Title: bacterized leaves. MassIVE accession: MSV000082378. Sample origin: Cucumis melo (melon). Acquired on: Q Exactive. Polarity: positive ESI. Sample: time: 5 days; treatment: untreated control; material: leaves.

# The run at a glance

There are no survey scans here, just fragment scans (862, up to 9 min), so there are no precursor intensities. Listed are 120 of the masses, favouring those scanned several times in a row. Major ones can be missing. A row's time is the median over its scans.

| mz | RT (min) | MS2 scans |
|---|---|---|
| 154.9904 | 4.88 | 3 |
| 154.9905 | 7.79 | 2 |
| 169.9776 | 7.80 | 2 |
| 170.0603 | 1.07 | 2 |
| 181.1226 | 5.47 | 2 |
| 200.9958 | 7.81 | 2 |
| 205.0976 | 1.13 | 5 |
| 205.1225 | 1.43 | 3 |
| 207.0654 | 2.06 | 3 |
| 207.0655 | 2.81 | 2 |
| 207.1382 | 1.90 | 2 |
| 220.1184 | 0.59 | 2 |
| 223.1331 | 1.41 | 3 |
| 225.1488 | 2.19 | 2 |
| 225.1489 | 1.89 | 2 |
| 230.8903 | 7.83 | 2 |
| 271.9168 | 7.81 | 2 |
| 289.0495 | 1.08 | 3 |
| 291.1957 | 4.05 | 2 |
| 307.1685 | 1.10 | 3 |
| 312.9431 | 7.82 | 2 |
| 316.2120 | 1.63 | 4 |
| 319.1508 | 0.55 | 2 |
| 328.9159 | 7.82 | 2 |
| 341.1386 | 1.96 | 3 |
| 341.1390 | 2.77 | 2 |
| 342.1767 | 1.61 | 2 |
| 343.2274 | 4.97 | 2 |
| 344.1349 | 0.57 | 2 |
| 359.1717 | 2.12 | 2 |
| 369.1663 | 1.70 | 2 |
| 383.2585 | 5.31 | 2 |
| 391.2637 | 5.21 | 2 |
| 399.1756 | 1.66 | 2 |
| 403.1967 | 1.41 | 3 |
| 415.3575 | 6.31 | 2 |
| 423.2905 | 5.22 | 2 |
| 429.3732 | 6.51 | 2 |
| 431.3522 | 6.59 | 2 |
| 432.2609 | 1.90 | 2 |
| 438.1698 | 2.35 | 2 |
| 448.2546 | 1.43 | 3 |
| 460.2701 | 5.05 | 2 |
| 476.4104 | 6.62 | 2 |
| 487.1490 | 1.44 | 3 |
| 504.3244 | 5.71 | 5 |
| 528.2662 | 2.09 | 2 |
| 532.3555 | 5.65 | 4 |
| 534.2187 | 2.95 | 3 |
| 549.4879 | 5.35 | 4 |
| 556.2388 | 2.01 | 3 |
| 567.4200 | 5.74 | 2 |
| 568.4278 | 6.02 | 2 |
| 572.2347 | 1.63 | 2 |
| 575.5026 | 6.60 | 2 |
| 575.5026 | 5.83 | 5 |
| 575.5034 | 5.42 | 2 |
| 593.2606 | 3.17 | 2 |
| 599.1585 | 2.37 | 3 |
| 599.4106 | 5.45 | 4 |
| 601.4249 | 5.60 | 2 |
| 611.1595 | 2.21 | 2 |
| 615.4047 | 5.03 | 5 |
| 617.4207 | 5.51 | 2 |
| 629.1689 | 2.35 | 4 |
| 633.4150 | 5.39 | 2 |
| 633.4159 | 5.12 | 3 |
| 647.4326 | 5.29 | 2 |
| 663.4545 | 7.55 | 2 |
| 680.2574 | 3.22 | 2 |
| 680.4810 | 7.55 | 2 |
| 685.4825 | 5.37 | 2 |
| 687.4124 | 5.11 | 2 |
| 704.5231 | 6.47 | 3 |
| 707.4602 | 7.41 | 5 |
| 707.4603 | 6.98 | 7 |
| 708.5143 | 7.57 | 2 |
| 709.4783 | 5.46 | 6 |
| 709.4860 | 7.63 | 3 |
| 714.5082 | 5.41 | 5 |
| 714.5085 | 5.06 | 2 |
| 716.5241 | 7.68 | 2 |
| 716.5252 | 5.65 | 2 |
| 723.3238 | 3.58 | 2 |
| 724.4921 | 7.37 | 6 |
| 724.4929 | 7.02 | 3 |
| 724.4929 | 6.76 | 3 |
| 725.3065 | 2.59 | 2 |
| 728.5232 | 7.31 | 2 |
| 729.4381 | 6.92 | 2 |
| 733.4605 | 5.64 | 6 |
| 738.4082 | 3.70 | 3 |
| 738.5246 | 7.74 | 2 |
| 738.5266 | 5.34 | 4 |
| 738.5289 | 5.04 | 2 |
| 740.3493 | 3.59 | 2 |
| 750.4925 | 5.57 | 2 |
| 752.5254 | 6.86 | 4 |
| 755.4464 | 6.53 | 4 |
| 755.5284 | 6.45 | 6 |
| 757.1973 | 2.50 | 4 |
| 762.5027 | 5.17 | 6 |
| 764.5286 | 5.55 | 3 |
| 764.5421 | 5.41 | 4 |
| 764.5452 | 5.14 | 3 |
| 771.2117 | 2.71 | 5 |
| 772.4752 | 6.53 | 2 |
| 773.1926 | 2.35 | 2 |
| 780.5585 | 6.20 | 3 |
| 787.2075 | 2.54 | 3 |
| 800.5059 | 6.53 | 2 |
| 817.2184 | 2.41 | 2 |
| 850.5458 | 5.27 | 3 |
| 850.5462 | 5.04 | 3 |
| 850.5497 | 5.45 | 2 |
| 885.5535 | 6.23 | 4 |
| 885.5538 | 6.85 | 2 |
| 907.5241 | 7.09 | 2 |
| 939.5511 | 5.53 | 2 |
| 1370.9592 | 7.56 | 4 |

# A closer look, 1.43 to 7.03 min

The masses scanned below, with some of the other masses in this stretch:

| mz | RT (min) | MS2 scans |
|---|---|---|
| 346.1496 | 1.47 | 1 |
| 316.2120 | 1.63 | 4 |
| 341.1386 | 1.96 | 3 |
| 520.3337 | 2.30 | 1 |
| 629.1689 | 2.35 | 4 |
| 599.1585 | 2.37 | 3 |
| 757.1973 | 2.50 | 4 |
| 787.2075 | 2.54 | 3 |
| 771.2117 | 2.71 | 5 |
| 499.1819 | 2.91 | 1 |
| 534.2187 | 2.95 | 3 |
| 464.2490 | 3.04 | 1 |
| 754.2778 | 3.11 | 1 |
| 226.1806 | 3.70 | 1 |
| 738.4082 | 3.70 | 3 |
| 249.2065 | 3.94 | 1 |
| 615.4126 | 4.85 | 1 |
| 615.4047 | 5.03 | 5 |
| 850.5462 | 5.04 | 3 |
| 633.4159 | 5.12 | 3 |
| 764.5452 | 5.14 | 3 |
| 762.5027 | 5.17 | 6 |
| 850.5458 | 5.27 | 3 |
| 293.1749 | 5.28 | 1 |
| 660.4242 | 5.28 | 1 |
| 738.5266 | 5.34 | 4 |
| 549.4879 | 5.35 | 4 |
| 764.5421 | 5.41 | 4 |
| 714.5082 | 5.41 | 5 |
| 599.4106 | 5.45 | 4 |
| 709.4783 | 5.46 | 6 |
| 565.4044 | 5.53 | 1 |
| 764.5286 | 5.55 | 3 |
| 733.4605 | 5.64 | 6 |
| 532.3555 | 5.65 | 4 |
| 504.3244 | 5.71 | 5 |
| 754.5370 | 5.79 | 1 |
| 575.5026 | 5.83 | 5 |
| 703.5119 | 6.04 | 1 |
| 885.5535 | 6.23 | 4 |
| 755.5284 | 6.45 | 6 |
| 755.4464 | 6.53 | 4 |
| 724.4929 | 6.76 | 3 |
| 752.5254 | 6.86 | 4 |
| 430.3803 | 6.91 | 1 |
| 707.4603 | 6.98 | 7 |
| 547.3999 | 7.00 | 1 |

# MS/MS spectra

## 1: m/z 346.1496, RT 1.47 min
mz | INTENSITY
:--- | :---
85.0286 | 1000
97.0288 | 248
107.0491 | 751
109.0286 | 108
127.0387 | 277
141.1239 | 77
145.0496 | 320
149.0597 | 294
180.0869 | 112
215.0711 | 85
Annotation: Tentatively O=C(O)CCc1ccc(OC2OC(CO)C(O)C(O)C2O)cc1 or a related isomer (C15H20O8, [M+NH4]+). Class: Organooxygen compounds.
Assigned peaks: 215.0711 C13H11O3+ | 180.0869 C6H14NO5+ | 149.0597 C9H9O2+ | 145.0496 C6H9O4+ | 127.0387 C6H7O3+ | 109.0286 C6H5O2+ | 107.0491 C7H7O+ | 97.0288 C5H5O2+ | 85.0286 C4H5O2+

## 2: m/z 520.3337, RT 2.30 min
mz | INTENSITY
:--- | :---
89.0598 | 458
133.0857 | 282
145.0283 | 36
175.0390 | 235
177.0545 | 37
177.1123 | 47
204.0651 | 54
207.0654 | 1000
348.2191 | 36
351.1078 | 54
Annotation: Likely undecaethylene glycol, OCCOCCOCCOCCOCCOCCOCCOCCOCCOCCOCCO (C22H46O12, [M+NH4]+). Class: Organooxygen compounds.
Possible structures for C22H46O12 [M+NH4]+ (probability): undecaethylene glycol, OCCOCCOCCOCCOCCOCCOCCOCCOCCOCCOCCO (0.78) | none of these (0.22)
Assigned peaks: 207.0654 C11H11O4+ | 204.0651 C11H10NO3+ | 177.1123 C8H17O4+ (*CCOCCOCCOCCO) | 175.0390 C10H7O3+ | 133.0857 C6H13O3+ (*CCOCCOCCO) | 89.0598 C4H9O2+ (*CCOCCO)

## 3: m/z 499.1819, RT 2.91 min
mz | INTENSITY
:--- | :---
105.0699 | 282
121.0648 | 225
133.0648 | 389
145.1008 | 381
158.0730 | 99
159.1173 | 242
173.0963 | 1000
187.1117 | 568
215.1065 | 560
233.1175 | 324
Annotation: Best ion formula, uncertain: C23H31O12+.
Assigned peaks: 233.1175 C14H17O3+ | 215.1065 C14H15O2+ | 187.1117 C13H15O+ | 173.0963 C12H13O+ | 159.1173 C12H15+ | 145.1008 C11H13+ | 133.0648 C9H9O+ | 121.0648 C8H9O+ | 105.0699 C8H9+

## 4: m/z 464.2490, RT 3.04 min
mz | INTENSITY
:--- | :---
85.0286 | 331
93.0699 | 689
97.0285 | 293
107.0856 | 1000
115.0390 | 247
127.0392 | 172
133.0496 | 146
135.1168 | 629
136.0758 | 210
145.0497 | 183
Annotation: Composition C21H38NO10+; not identified further. Class: Prenol lipids.
Assigned peaks: 145.0497 C6H9O4+ | 135.1168 C10H15+ | 133.0496 C5H9O4+ | 127.0392 C6H7O3+ | 115.0390 C5H7O3+ | 107.0856 C8H11+ | 97.0285 C5H5O2+ | 93.0699 C7H9+ | 85.0286 C4H5O2+

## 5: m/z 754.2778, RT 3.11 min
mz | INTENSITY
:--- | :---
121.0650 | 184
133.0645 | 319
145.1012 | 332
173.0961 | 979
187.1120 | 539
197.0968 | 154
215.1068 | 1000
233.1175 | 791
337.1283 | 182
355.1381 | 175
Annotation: Best formula C31H44O20 as [M+NH4]+; not identified further.
Assigned peaks: 355.1381 C17H23O8+ | 337.1283 C17H21O7+ | 233.1175 C14H17O3+ | 215.1068 C14H15O2+ | 197.0968 C14H13O+ | 187.1120 C13H15O+ | 173.0961 C12H13O+ | 145.1012 C11H13+ | 133.0645 C9H9O+ | 121.0650 C8H9O+

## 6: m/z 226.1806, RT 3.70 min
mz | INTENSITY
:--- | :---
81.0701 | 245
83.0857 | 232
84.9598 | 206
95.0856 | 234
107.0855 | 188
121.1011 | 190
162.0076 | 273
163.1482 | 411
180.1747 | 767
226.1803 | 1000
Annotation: Composition C13H24NO2+; not identified further.
Possible structures (probability): 13-amino-13-oxotridecanoic acid, NC(=O)CCCCCCCCCCCC(=O)O as [M+H-H2O]+ (in silico) (0.07) | 12-cyanododecanoic acid, N#CCCCCCCCCCCCC(=O)O as [M+H]+ (0.04) | none of these (0.89)
Assigned peaks: 226.1803 C13H24NO2+ (precursor) | 180.1747 C12H22N+ (CH2O2 lost) | 163.1482 C12H19+ (CH5NO2 lost) | 121.1011 C9H13+ | 107.0855 C8H11+ | 95.0856 C7H11+ | 83.0857 C6H11+ | 81.0701 C6H9+

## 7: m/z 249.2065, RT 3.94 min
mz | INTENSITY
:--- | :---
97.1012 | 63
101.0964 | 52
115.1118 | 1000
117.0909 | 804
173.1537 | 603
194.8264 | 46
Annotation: Ion C13H29O4+, likely [M+H]+ of C13H28O4; structure open. Class: Organooxygen compounds.
Assigned peaks: 173.1537 C10H21O2+ (C3H8O2 lost) | 117.0909 C6H13O2+ | 115.1118 C7H15O+ | 101.0964 C6H13O+ | 97.1012 C7H13+

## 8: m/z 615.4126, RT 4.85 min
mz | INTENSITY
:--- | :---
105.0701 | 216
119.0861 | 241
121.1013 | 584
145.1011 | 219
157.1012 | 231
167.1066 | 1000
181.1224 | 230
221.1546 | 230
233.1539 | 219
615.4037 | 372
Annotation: Candidate ion formulas, none certain: C33H59O10+, score 0.29. Small ions: 157.1012 C12H13+, 145.1011 C11H13+, 121.1013 C9H13+, 119.0861 C9H11+, 105.0701 C8H9+.

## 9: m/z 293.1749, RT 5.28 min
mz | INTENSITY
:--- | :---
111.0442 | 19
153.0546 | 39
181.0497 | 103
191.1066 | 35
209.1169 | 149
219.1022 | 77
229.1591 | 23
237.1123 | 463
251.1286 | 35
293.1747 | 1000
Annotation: Ion C17H25O4+, likely [M+H]+ of C17H24O4; structure open.
Assigned peaks: 293.1747 C17H25O4+ (precursor) | 251.1286 C14H19O4+ (C3H6 lost) | 237.1123 C13H17O4+ (C4H8 lost) | 229.1591 C16H21O+ (CH2O2 + H2O lost) | 219.1022 C13H15O3+ (C4H10O lost) | 209.1169 C12H17O3+ (C5H8O lost) | 191.1066 C12H15O2+ | 181.0497 C9H9O4+ | 153.0546 C8H9O3+ | 111.0442 C6H7O2+

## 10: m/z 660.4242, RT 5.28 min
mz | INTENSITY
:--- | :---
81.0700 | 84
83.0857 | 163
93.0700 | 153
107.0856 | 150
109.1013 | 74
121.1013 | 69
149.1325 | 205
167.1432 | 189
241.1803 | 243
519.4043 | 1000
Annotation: Composition C34H63NO9P+; not identified further. Class: Glycerophospholipids.
Assigned peaks: 519.4043 C32H55O5+ | 241.1803 C14H25O3+ | 167.1432 C11H19O+ | 149.1325 C11H17+ | 121.1013 C9H13+ | 109.1013 C8H13+ | 107.0856 C8H11+ | 93.0700 C7H9+ | 83.0857 C6H11+ | 81.0700 C6H9+

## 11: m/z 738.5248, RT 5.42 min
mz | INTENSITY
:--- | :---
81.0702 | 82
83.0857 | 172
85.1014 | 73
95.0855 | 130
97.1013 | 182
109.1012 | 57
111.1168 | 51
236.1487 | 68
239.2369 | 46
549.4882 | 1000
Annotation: Ion C38H77NO10P+, likely [M+NH4]+ of C38H73O10P; structure open. Class: Glycerophospholipids.
Assigned peaks: 549.4882 C35H65O4+ | 239.2369 C16H31O+ | 236.1487 C10H22NO5+ | 111.1168 C8H15+ | 109.1012 C8H13+ | 97.1013 C7H13+ | 95.0855 C7H11+ | 85.1014 C6H13+ | 83.0857 C6H11+ | 81.0702 C6H9+

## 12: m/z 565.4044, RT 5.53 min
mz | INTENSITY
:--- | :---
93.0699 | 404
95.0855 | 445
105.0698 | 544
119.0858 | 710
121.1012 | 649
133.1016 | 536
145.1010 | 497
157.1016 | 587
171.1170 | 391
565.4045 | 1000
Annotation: Composition C40H53O2+; not identified further. Class: Prenol lipids.
Possible structures for C40H52O2 [M+H]+ (probability): Alloxanthin, CC(C#CC1=C(C)CC(O)CC1(C)C)=CC=CC(C)=CC=CC=C(C)C=CC=C(C)C#CC1=C(C)CC(O)CC1(C)C (0.07) | CC(C#CC1=C(C)C=CCC1(C)C)=CC=CC(C)=CC=CC=C(C)C=CC=C(C)C=CC12OC(CC1(C)C)CC2(C)O (in silico) (0.03) | none of these (0.90)
Assigned peaks: 565.4045 C40H53O2+ (precursor) | 171.1170 C13H15+ | 157.1016 C12H13+ | 145.1010 C11H13+ | 133.1016 C10H13+ | 121.1012 C9H13+ | 119.0858 C9H11+ | 105.0698 C8H9+ | 95.0855 C7H11+ | 93.0699 C7H9+

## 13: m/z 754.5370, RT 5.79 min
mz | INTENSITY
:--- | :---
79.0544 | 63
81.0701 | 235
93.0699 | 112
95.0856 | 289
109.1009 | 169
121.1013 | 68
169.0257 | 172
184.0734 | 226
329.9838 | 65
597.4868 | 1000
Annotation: Best ion formula, uncertain: C42H77NO8P+.
Assigned peaks: 184.0734 C5H15NO4P+ | 169.0257 C4H10O5P+ | 121.1013 C9H13+ | 109.1009 C8H13+ | 95.0856 C7H11+ | 93.0699 C7H9+ | 81.0701 C6H9+ | 79.0544 C6H7+

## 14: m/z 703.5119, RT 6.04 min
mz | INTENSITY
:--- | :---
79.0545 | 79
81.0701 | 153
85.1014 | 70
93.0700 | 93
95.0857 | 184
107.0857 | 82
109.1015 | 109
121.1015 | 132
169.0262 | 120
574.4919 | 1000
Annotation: Composition C38H73NO8P+; not identified further. The selected precursor is its M+1 isotope peak.

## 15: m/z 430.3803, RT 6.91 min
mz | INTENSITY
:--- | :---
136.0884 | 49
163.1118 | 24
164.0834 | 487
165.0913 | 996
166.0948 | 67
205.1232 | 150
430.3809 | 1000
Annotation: Level 3: C29H50O2 | [M]+ | alpha-Tocopherol or isomer | Cc1c(C)c2c(c(C)c1O)CCC(C)(CCCC(C)CCCC(C)CCCC(C)C)O2 Chain, branch and double-bond positions are not determined. Class: Lipids and lipid-like molecules > Prenol lipids.
Assigned peaks: 430.3809 C29H50O2+ (precursor) | 205.1232 C13H17O2+ | 165.0913 C10H13O2+ | 163.1118 C11H15O+

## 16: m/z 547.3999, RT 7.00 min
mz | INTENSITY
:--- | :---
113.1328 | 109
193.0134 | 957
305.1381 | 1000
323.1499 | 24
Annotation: Composition C33H55O6+; not identified further. Class: Benzene and substituted derivatives.
Assigned peaks: 305.1381 C17H21O5+ | 193.0134 C9H5O5+ | 113.1328 C8H17+

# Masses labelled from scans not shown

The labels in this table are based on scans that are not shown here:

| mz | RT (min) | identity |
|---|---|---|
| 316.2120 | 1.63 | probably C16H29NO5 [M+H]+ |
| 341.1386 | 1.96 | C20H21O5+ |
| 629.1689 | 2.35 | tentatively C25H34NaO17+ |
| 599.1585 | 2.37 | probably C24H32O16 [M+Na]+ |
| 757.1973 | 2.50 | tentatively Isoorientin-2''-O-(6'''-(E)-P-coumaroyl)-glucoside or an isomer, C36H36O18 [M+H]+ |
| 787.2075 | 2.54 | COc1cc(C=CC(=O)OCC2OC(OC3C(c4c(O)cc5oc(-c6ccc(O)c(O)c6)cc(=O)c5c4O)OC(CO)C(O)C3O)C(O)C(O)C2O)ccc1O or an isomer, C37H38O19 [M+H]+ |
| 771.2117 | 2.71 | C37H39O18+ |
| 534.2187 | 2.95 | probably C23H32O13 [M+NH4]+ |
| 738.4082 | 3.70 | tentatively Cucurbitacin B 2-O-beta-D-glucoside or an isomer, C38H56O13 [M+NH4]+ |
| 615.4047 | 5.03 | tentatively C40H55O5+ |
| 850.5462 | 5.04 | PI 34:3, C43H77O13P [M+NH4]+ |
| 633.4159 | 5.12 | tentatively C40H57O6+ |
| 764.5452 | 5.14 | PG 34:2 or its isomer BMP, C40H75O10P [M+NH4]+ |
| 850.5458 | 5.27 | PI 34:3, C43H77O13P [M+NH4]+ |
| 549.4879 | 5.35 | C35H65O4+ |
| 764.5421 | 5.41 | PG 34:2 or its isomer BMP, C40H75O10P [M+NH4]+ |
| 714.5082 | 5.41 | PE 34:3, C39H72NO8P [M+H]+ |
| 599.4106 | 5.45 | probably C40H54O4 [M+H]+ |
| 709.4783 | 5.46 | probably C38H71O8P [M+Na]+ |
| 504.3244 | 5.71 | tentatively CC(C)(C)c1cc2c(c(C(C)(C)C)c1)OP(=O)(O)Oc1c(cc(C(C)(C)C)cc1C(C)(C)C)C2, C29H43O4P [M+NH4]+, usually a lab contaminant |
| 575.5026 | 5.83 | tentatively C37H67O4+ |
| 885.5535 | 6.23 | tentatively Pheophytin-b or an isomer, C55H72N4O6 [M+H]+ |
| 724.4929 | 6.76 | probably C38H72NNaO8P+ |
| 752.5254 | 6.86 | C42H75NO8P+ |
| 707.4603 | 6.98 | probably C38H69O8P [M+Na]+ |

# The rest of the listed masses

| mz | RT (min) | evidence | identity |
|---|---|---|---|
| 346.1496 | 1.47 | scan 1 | tentatively O=C(O)CCc1ccc(OC2OC(CO)C(O)C(O)C2O)cc1 or an isomer, C15H20O8 [M+NH4]+ |
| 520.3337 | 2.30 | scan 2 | likely undecaethylene glycol, C22H46O12 [M+NH4]+, usually a lab contaminant |
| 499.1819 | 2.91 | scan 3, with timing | probably [M+H-H2O]+ of the molecule that gives 534.2187 (C23H32O13) |
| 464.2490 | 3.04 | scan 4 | C21H38NO10+ |
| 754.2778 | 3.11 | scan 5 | probably C31H44O20 [M+NH4]+ |
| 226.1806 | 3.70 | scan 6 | C13H24NO2+ |
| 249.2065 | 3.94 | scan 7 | probably C13H28O4 [M+H]+ |
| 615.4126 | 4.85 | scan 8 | unknown |
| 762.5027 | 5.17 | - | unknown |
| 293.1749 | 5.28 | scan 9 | probably C17H24O4 [M+H]+ |
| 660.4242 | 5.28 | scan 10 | C34H63NO9P+ |
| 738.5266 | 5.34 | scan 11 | probably C38H73O10P [M+NH4]+ |
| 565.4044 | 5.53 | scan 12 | C40H53O2+ |
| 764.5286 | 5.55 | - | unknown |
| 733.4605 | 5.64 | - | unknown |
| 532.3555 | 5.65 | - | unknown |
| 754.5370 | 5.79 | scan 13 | tentatively C42H77NO8P+ |
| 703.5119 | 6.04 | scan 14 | perhaps an isotope peak of C38H73NO8P+ |
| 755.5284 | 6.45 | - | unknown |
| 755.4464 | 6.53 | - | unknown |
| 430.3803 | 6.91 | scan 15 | tentatively alpha-Tocopherol or an isomer, C29H50O2 [M]+ |
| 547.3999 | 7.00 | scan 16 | C33H55O6+ |

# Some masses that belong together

- At 2.95 min, 2 masses probably come from one molecule, C23H32O13: 534.2187 [M+NH4]+ and 499.1819 [M+H-H2O]+.